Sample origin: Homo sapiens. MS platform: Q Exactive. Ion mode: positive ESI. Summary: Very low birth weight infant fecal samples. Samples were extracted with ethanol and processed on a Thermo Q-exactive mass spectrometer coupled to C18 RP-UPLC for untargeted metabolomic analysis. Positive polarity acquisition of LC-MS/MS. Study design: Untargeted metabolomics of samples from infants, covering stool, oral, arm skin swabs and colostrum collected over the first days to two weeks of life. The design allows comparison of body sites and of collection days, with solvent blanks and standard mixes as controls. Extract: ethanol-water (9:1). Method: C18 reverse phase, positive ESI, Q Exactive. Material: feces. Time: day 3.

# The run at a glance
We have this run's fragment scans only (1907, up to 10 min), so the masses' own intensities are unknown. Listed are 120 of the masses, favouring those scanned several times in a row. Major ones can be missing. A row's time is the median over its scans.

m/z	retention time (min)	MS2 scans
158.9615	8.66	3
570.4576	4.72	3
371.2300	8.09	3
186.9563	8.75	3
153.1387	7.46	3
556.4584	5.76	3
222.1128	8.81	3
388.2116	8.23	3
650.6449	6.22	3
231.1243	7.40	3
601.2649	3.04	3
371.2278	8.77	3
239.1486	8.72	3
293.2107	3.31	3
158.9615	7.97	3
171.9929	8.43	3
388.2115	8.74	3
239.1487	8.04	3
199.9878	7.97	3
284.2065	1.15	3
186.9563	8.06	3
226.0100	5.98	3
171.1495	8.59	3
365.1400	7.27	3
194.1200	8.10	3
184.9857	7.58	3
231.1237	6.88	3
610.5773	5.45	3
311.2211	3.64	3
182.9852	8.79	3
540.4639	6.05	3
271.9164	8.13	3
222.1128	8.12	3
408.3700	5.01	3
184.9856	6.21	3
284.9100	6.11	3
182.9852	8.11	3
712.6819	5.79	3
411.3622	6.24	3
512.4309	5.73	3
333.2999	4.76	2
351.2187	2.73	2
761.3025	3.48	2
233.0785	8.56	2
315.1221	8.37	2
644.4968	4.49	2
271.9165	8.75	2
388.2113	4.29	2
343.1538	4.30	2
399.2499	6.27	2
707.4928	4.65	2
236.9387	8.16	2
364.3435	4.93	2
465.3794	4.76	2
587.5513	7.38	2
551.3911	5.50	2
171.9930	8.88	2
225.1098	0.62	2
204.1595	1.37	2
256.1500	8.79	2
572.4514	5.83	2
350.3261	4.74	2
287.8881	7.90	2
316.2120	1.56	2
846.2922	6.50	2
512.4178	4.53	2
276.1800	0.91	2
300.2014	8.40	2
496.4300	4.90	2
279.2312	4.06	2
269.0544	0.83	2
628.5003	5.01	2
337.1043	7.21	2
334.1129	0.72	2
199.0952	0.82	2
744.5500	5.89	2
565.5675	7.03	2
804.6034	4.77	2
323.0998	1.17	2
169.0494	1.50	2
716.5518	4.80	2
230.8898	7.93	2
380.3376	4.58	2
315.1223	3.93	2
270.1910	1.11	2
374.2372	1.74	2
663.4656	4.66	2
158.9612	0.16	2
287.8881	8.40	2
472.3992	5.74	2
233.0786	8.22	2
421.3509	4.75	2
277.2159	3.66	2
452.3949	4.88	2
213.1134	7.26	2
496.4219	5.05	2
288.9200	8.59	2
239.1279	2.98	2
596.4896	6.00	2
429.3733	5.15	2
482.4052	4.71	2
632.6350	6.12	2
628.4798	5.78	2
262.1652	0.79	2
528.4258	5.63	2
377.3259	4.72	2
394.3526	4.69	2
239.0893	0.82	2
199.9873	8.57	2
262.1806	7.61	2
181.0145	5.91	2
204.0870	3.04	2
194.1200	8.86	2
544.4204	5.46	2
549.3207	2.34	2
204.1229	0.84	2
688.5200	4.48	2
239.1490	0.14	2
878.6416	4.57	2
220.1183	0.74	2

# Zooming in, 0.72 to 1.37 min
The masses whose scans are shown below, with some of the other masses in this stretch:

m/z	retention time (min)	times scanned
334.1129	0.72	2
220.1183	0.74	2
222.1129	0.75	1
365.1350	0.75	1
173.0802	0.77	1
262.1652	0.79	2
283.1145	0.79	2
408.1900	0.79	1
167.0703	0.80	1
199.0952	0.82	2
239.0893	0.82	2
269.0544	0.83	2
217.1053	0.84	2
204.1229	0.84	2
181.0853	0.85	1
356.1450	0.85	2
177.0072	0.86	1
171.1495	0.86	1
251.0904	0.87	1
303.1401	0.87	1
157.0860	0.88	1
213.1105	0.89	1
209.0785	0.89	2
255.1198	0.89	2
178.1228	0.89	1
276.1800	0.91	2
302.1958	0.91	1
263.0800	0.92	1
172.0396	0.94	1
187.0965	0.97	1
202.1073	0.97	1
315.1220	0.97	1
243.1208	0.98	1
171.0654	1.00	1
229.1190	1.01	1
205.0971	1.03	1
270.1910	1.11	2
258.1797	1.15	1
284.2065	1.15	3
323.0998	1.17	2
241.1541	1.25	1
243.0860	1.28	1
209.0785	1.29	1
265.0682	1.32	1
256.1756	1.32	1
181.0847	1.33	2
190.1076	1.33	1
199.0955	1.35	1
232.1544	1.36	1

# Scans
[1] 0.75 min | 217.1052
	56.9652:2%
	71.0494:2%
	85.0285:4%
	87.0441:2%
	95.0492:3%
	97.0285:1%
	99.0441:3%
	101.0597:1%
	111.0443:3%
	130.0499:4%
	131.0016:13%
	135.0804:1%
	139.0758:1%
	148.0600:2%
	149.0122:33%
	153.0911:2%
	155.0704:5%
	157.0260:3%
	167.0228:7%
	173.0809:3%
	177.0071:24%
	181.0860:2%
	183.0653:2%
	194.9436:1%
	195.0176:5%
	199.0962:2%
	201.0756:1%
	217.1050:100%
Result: Ion formula probably C9H14N4NaO+. This scan alone may not settle the call.

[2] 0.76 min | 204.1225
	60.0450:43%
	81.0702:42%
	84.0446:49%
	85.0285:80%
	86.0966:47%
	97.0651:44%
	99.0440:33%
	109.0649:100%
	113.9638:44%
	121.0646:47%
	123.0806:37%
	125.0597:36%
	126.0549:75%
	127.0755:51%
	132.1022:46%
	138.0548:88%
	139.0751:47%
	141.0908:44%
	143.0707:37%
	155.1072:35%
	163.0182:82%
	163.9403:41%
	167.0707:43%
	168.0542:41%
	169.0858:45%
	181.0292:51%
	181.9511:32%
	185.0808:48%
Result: Ion formula probably C9H18NO4+.
Peak formulas, by exact mass: 169.0858 = C9H13O3+; 143.0707 = C7H11O3+; 141.0908 = C8H13O2+; 139.0751 = C8H11O2+; 138.0548 = C7H8NO2+; 132.1022 = C6H14NO2+; 127.0755 = C7H11O2+; 126.0549 = C6H8NO2+; 125.0597 = C7H9O2+; 123.0806 = C8H11O+; 121.0646 = C8H9O+; 109.0649 = C7H9O+; 99.0440 = C5H7O2+; 97.0651 = C6H9O+; 86.0966 = C5H12N+; 85.0285 = C4H5O2+; 84.0446 = C4H6NO+; 81.0702 = C6H9+; 60.0450 = C2H6NO+

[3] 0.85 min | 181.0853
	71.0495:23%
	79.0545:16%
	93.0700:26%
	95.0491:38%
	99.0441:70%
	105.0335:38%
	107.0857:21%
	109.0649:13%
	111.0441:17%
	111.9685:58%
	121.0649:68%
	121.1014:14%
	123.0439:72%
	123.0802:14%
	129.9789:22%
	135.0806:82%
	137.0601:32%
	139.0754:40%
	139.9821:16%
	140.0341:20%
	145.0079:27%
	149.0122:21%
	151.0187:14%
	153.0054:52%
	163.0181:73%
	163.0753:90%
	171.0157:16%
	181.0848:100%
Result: Ion formula C10H13O3+; adduct and structure open.
Peak formulas, by exact mass: 181.0848 = C10H13O3+ precursor; 163.0753 = C10H11O2+; 139.0754 = C8H11O2+; 137.0601 = C8H9O2+; 135.0806 = C9H11O+; 123.0802 = C8H11O+; 123.0439 = C7H7O2+; 121.0649 = C8H9O+; 111.0441 = C6H7O2+; 109.0649 = C7H9O+; 107.0857 = C8H11+; 105.0335 = C7H5O+; 99.0441 = C5H7O2+; 95.0491 = C6H7O+; 93.0700 = C7H9+; 79.0545 = C6H7+; 71.0495 = C4H7O+

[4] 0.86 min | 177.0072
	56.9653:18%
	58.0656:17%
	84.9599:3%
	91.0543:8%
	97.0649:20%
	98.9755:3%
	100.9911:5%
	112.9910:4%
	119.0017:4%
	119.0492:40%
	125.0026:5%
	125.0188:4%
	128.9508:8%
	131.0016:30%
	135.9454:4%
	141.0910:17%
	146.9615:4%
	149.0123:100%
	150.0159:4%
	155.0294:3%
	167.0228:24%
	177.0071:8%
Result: Likely calcium adduct ion: CaC4H9O5+.

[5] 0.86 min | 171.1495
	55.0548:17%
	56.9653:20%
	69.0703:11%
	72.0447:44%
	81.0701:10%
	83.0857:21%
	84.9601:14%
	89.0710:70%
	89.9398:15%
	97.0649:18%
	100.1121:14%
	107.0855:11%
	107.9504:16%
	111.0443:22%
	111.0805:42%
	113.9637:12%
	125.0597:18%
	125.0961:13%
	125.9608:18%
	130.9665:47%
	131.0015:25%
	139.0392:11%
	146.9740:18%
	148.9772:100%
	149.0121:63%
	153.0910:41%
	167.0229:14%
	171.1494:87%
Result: Ion formula probably C9H19N2O+. This scan alone may not settle the call. Much of the strong signal is not assigned to this ion.

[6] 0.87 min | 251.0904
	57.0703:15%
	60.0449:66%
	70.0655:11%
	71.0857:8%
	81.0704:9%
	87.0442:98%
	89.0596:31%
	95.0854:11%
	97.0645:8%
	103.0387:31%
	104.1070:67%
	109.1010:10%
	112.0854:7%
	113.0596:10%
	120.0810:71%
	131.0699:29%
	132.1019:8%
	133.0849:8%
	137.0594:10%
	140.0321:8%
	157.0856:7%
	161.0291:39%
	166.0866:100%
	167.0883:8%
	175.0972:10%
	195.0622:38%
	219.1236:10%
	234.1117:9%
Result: By mass alone: 120.0810 C8H10N+, 109.1010 C8H13+, 104.1070 C5H14NO+, 103.0387 C4H7O3+, 95.0854 C7H11+, 89.0596 C4H9O2+, 87.0442 C4H7O2+, 81.0704 C6H9+, 71.0857 C5H11+, 70.0655 C4H8N+, 60.0449 C2H6NO+, 57.0703 C4H9+. Commonly read as 120.0810 (phenylalanine immonium), 104.1070 (choline), 89.0596 (polyethylene glycol unit), though other structures fit.

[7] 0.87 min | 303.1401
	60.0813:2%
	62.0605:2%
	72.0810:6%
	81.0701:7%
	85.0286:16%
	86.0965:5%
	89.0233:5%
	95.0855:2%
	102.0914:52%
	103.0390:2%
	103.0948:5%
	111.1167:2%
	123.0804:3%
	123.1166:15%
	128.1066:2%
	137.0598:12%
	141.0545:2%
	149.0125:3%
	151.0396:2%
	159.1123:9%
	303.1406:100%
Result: Ion formula probably C12H24NaO7+. Another ion of the same compound would help confirm this.

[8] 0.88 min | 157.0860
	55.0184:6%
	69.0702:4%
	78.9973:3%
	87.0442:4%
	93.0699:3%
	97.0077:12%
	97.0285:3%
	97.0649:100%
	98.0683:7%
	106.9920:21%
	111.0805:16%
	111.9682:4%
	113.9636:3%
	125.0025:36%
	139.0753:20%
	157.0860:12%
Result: Likely formula C8H12O3 ([M+H]+, ion C8H13O3+).
Peak formulas, by exact mass: 157.0860 = C8H13O3+ precursor; 139.0753 = C8H11O2+; 111.0805 = C7H11O+; 97.0649 = C6H9O+; 87.0442 = C4H7O2+; 55.0184 = C3H3O+
Chance of each structure for C8H12O3 [M+H]+: 6-(2-oxopropyl)oxan-2-one, CC(=O)CC1CCCC(=O)O1: 0.14; 5-butanoyloxolan-2-one, CCCC(=O)C1CCC(=O)O1: 0.08; 3-(3-oxobutyl)oxolan-2-one, CC(=O)CCC1CCOC1=O: 0.04; something else: 0.74

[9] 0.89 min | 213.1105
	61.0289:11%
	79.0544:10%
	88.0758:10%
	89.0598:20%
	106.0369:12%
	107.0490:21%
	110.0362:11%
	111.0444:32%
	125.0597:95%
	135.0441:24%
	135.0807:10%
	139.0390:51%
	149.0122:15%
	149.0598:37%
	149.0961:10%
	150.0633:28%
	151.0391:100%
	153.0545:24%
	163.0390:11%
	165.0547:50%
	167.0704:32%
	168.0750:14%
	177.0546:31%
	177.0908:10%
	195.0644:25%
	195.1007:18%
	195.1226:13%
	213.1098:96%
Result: Losses from the precursor: H2O to 195.1007. By mass alone: 89.0598 C4H9O2+, 88.0758 C4H10NO+, 79.0544 C6H7+, 61.0289 C2H5O2+. Commonly read as 89.0598 (polyethylene glycol unit), though other structures fit.

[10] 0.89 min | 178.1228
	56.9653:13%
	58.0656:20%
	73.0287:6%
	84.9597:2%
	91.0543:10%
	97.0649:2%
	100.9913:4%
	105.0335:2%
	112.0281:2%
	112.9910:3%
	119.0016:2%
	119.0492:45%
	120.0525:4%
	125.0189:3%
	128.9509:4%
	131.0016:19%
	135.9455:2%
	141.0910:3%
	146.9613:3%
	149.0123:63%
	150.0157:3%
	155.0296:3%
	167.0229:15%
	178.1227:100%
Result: Ion formula C11H16NO+; adduct and structure open. This scan alone may not settle the call.

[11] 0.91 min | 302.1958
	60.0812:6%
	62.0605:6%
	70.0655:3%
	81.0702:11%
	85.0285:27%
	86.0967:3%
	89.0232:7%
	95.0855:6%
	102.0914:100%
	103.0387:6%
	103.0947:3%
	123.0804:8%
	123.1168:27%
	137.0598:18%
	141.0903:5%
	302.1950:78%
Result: [M+H]+ of C15H27NO5; best candidate, uncertain: CC1(C)CC(OC(=O)CCC(=O)O)CC(C)(C)N1CCO.
Peak formulas, by exact mass: 302.1950 = C15H28NO5+ precursor; 141.0903 = C8H13O2+; 137.0598 = C8H9O2+; 123.1168 = C9H15+; 123.0804 = C8H11O+; 103.0387 = C4H7O3+; 102.0914 = C5H12NO+; 95.0855 = C7H11+; 89.0232 = C3H5O3+; 85.0285 = C4H5O2+; 81.0702 = C6H9+; 62.0605 = C2H8NO+; 60.0812 = C3H10N+
Chance of each structure for C15H27NO5 [M+H]+: CC1(C)CC(OC(=O)CCC(=O)O)CC(C)(C)N1CCO: 0.58; CC1(C)CC(O)CC(C)(C)N1CCOC(=O)CCC(=O)O: 0.05; CCON1C(C)(C)CC(OC(=O)CCC(=O)O)CC1(C)C: 0.04; CC(O)N1C(C)(C)CC(OC(=O)CCC(=O)O)CC1(C)C: 0.03; something else: 0.30

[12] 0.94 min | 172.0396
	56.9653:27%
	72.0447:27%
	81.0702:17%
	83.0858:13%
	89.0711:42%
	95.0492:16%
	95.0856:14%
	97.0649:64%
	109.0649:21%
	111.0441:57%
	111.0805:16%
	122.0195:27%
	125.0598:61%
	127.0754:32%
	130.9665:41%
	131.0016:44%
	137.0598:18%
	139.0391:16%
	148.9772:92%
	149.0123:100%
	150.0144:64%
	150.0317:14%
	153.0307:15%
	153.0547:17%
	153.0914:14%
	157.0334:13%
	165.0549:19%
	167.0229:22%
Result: Ion formula probably C10H6NO2+. Another ion of the same compound would help confirm this. Much of the strong signal is not assigned to this ion.

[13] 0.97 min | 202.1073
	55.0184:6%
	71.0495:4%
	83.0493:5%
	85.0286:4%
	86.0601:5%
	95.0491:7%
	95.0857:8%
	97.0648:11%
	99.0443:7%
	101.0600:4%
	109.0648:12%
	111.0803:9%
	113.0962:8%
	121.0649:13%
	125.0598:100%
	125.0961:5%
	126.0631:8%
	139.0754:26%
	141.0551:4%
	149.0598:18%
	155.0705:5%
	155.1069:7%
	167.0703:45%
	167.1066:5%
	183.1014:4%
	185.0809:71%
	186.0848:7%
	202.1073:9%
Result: Ion formula C9H16NO4+; adduct and structure open.
Peak formulas, by exact mass: 202.1073 = C9H16NO4+ precursor; 185.0809 = C9H13O4+; 167.0703 = C9H11O3+; 155.0705 = C8H11O3+; 149.0598 = C9H9O2+; 141.0551 = C7H9O3+; 139.0754 = C8H11O2+; 125.0961 = C8H13O+; 125.0598 = C7H9O2+; 121.0649 = C8H9O+; 113.0962 = C7H13O+; 111.0803 = C7H11O+; 109.0648 = C7H9O+; 99.0443 = C5H7O2+; 97.0648 = C6H9O+; 95.0857 = C7H11+; 95.0491 = C6H7O+; 85.0286 = C4H5O2+; 83.0493 = C5H7O+; 71.0495 = C4H7O+; 55.0184 = C3H3O+

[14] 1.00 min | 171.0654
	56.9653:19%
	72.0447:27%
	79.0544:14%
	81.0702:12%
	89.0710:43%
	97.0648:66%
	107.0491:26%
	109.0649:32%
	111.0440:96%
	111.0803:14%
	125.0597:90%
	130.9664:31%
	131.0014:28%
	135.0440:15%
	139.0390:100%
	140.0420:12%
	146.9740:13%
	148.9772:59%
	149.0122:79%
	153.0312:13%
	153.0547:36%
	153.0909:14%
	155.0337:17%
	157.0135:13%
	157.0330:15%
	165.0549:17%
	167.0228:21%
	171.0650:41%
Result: Ion formula C8H11O4+; adduct and structure open.
Peak formulas, by exact mass: 171.0650 = C8H11O4+ precursor; 155.0337 = C7H7O4+; 153.0547 = C8H9O3+; 139.0390 = C7H7O3+; 135.0440 = C8H7O2+; 125.0597 = C7H9O2+; 111.0440 = C6H7O2+; 109.0649 = C7H9O+; 107.0491 = C7H7O+; 97.0648 = C6H9O+; 81.0702 = C6H9+; 79.0544 = C6H7+

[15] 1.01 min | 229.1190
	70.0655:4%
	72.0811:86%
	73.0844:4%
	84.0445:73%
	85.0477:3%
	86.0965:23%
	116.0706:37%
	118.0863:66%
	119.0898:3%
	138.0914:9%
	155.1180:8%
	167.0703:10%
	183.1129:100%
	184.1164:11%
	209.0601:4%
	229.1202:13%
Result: Likely formula C10H16N2O4 ([M+H]+, ion C10H17N2O4+).
Peak formulas, by exact mass: 229.1202 = C10H17N2O4+ precursor; 183.1129 = C9H15N2O2+; 167.0703 = C9H11O3+; 155.1180 = C8H15N2O+; 138.0914 = C8H12NO+; 118.0863 = C5H12NO2+; 116.0706 = C5H10NO2+; 86.0965 = C5H12N+; 84.0445 = C4H6NO+; 72.0811 = C4H10N+
Chance of each structure for C10H16N2O4 [M+H]+: Pyroglutamylvaline, CC(C)C(NC(=O)C1CCC(=O)N1)C(=O)O: 0.14; something else: 0.86

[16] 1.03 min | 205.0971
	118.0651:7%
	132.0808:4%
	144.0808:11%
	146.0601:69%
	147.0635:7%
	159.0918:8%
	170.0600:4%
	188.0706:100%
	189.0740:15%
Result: Putatively Tryptophan (C11H12N2O2, [M+H]+): NC(Cc1c[nH]c2ccccc12)C(=O)O The spectrum does not separate it from O=C(O)CNCc1c[nH]c2ccccc12.
Peak formulas, by exact mass: 188.0706 = C11H10NO2+; 170.0600 = C11H8NO+; 159.0918 = C10H11N2+; 146.0601 = C9H8NO+; 144.0808 = C10H10N+; 132.0808 = C9H10N+; 118.0651 = C8H8N+

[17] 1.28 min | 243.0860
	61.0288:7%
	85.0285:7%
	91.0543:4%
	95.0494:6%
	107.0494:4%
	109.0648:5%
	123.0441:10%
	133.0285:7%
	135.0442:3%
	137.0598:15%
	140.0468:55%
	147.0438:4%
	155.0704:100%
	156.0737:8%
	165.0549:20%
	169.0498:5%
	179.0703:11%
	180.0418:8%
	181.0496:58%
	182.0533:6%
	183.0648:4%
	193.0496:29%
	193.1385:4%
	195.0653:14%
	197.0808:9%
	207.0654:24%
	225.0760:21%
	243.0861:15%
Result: Likely formula C11H14O6 ([M+H]+, ion C11H15O6+).
Peak formulas, by exact mass: 243.0861 = C11H15O6+ precursor; 225.0760 = C11H13O5+; 207.0654 = C11H11O4+; 197.0808 = C10H13O4+; 195.0653 = C10H11O4+; 193.0496 = C10H9O4+; 183.0648 = C9H11O4+; 181.0496 = C9H9O4+; 179.0703 = C10H11O3+; 169.0498 = C8H9O4+; 165.0549 = C9H9O3+; 155.0704 = C8H11O3+; 147.0438 = C9H7O2+; 140.0468 = C7H8O3+•; 137.0598 = C8H9O2+; 133.0285 = C8H5O2+; 123.0441 = C7H7O2+; 109.0648 = C7H9O+; 95.0494 = C6H7O+; 91.0543 = C7H7+; 85.0285 = C4H5O2+; 61.0288 = C2H5O2+
Chance of each structure for C11H14O6 [M+H]+: 2,3-dihydroxy-1-(4-hydroxy-3,5-dimethoxyphenyl)propan-1-one, COc1cc(C(=O)C(O)CO)cc(OC)c1O: 0.48; methyl 2-hydroxy-2-(4-hydroxy-3,5-dimethoxyphenyl)acetate, COC(=O)C(O)c1cc(OC)c(O)c(OC)c1: 0.04; something else: 0.48

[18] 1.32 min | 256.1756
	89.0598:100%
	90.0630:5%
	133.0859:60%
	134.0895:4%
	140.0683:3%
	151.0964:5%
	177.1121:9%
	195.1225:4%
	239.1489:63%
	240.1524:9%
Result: Best structure, with high confidence: pentaethylene glycol, OCCOCCOCCOCCOCCO (C10H22O6, [M+NH4]+).
Peak formulas, by exact mass: 239.1489 = C10H23O6+; 195.1225 = C8H19O5+ (piece *OCCOCCOCCOCCO); 177.1121 = C8H17O4+ (piece *CCOCCOCCOCCO); 151.0964 = C6H15O4+ (piece *OCCOCCOCCO); 133.0859 = C6H13O3+ (piece *CCOCCOCCO); 89.0598 = C4H9O2+ (piece *CCOCCO)
Chance of each structure for C10H22O6 [M+NH4]+: pentaethylene glycol, OCCOCCOCCOCCOCCO: 0.91; something else: 0.09

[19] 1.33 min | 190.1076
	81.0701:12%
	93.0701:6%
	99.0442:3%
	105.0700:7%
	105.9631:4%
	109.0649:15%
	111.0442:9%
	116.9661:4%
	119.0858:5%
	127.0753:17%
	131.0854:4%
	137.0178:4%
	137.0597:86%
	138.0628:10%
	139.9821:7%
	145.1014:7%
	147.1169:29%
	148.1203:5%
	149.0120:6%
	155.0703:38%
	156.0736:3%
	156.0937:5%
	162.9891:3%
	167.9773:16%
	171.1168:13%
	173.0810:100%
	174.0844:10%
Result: Likely formula C8H12O4 ([M+NH4]+, ion C8H16NO4+).
Peak formulas, by exact mass: 173.0810 = C8H13O4+; 155.0703 = C8H11O3+; 137.0597 = C8H9O2+; 127.0753 = C7H11O2+; 111.0442 = C6H7O2+; 109.0649 = C7H9O+; 93.0701 = C7H9+; 81.0701 = C6H9+

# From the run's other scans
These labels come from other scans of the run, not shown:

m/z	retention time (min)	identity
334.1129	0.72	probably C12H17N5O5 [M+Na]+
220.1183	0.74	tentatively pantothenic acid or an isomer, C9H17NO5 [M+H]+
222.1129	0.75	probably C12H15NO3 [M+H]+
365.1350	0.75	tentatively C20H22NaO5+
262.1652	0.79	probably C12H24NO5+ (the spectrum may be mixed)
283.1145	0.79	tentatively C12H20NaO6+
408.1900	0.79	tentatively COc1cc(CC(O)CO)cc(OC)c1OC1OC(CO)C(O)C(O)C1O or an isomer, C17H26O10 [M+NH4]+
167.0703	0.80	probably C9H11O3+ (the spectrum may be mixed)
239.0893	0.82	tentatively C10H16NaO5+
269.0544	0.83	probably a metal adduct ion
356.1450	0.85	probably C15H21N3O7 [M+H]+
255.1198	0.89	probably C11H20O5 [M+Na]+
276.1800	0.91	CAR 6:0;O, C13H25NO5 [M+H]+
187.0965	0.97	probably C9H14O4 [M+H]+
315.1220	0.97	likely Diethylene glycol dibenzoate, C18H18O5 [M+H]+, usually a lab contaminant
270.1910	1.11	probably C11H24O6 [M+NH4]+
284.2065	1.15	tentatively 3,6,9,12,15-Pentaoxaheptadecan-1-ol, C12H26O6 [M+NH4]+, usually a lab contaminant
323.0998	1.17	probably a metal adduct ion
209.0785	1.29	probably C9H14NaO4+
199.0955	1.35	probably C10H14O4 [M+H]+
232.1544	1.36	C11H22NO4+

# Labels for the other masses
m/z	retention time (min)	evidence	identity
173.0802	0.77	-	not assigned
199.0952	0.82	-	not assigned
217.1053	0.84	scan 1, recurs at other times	tentatively C9H14N4NaO+ (perhaps background, or a peak's tail)
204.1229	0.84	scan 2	tentatively C9H18NO4+
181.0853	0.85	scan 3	C10H13O3+
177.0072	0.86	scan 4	probably a calcium adduct ion
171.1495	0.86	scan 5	tentatively C9H19N2O+ (the spectrum may be mixed)
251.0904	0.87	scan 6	not assigned
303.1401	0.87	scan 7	tentatively C12H24NaO7+
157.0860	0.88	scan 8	probably C8H12O3 [M+H]+
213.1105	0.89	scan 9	not assigned
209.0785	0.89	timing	probably [M+Na]+ of the molecule that gives 187.0965 (C9H14O4)
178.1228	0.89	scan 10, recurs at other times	probably C11H16NO+ (perhaps background, or a peak's tail)
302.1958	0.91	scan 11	tentatively CC1(C)CC(OC(=O)CCC(=O)O)CC(C)(C)N1CCO, C15H27NO5 [M+H]+, usually a lab contaminant
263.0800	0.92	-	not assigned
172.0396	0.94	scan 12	tentatively C10H6NO2+ (the spectrum may be mixed)
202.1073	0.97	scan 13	C9H16NO4+
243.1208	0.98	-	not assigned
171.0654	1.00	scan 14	C8H11O4+
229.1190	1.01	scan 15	probably C10H16N2O4 [M+H]+
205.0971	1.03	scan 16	putatively Tryptophan or an isomer, C11H12N2O2 [M+H]+
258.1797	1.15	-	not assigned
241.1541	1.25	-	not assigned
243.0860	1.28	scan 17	probably C11H14O6 [M+H]+
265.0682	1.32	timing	probably [M+Na]+ of the molecule that gives 243.0860 (C11H14O6)
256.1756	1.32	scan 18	pentaethylene glycol, C10H22O6 [M+NH4]+, usually a lab contaminant
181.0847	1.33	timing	probably [M+H-H2O]+ of the molecule that gives 199.0955 (C10H14O4)
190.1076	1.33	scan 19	probably C8H12O4 [M+NH4]+

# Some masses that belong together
- At 0.97 min, 2 masses probably come from one molecule, C9H14O4: 187.0965 [M+H]+ and 209.0785 [M+Na]+.
- At 1.28 min, 2 masses probably come from one molecule, C11H14O6: 243.0860 [M+H]+ and 265.0682 [M+Na]+.
- At 1.35 min, 2 masses probably come from one molecule, C10H14O4: 199.0955 [M+H]+ and 181.0847 [M+H-H2O]+.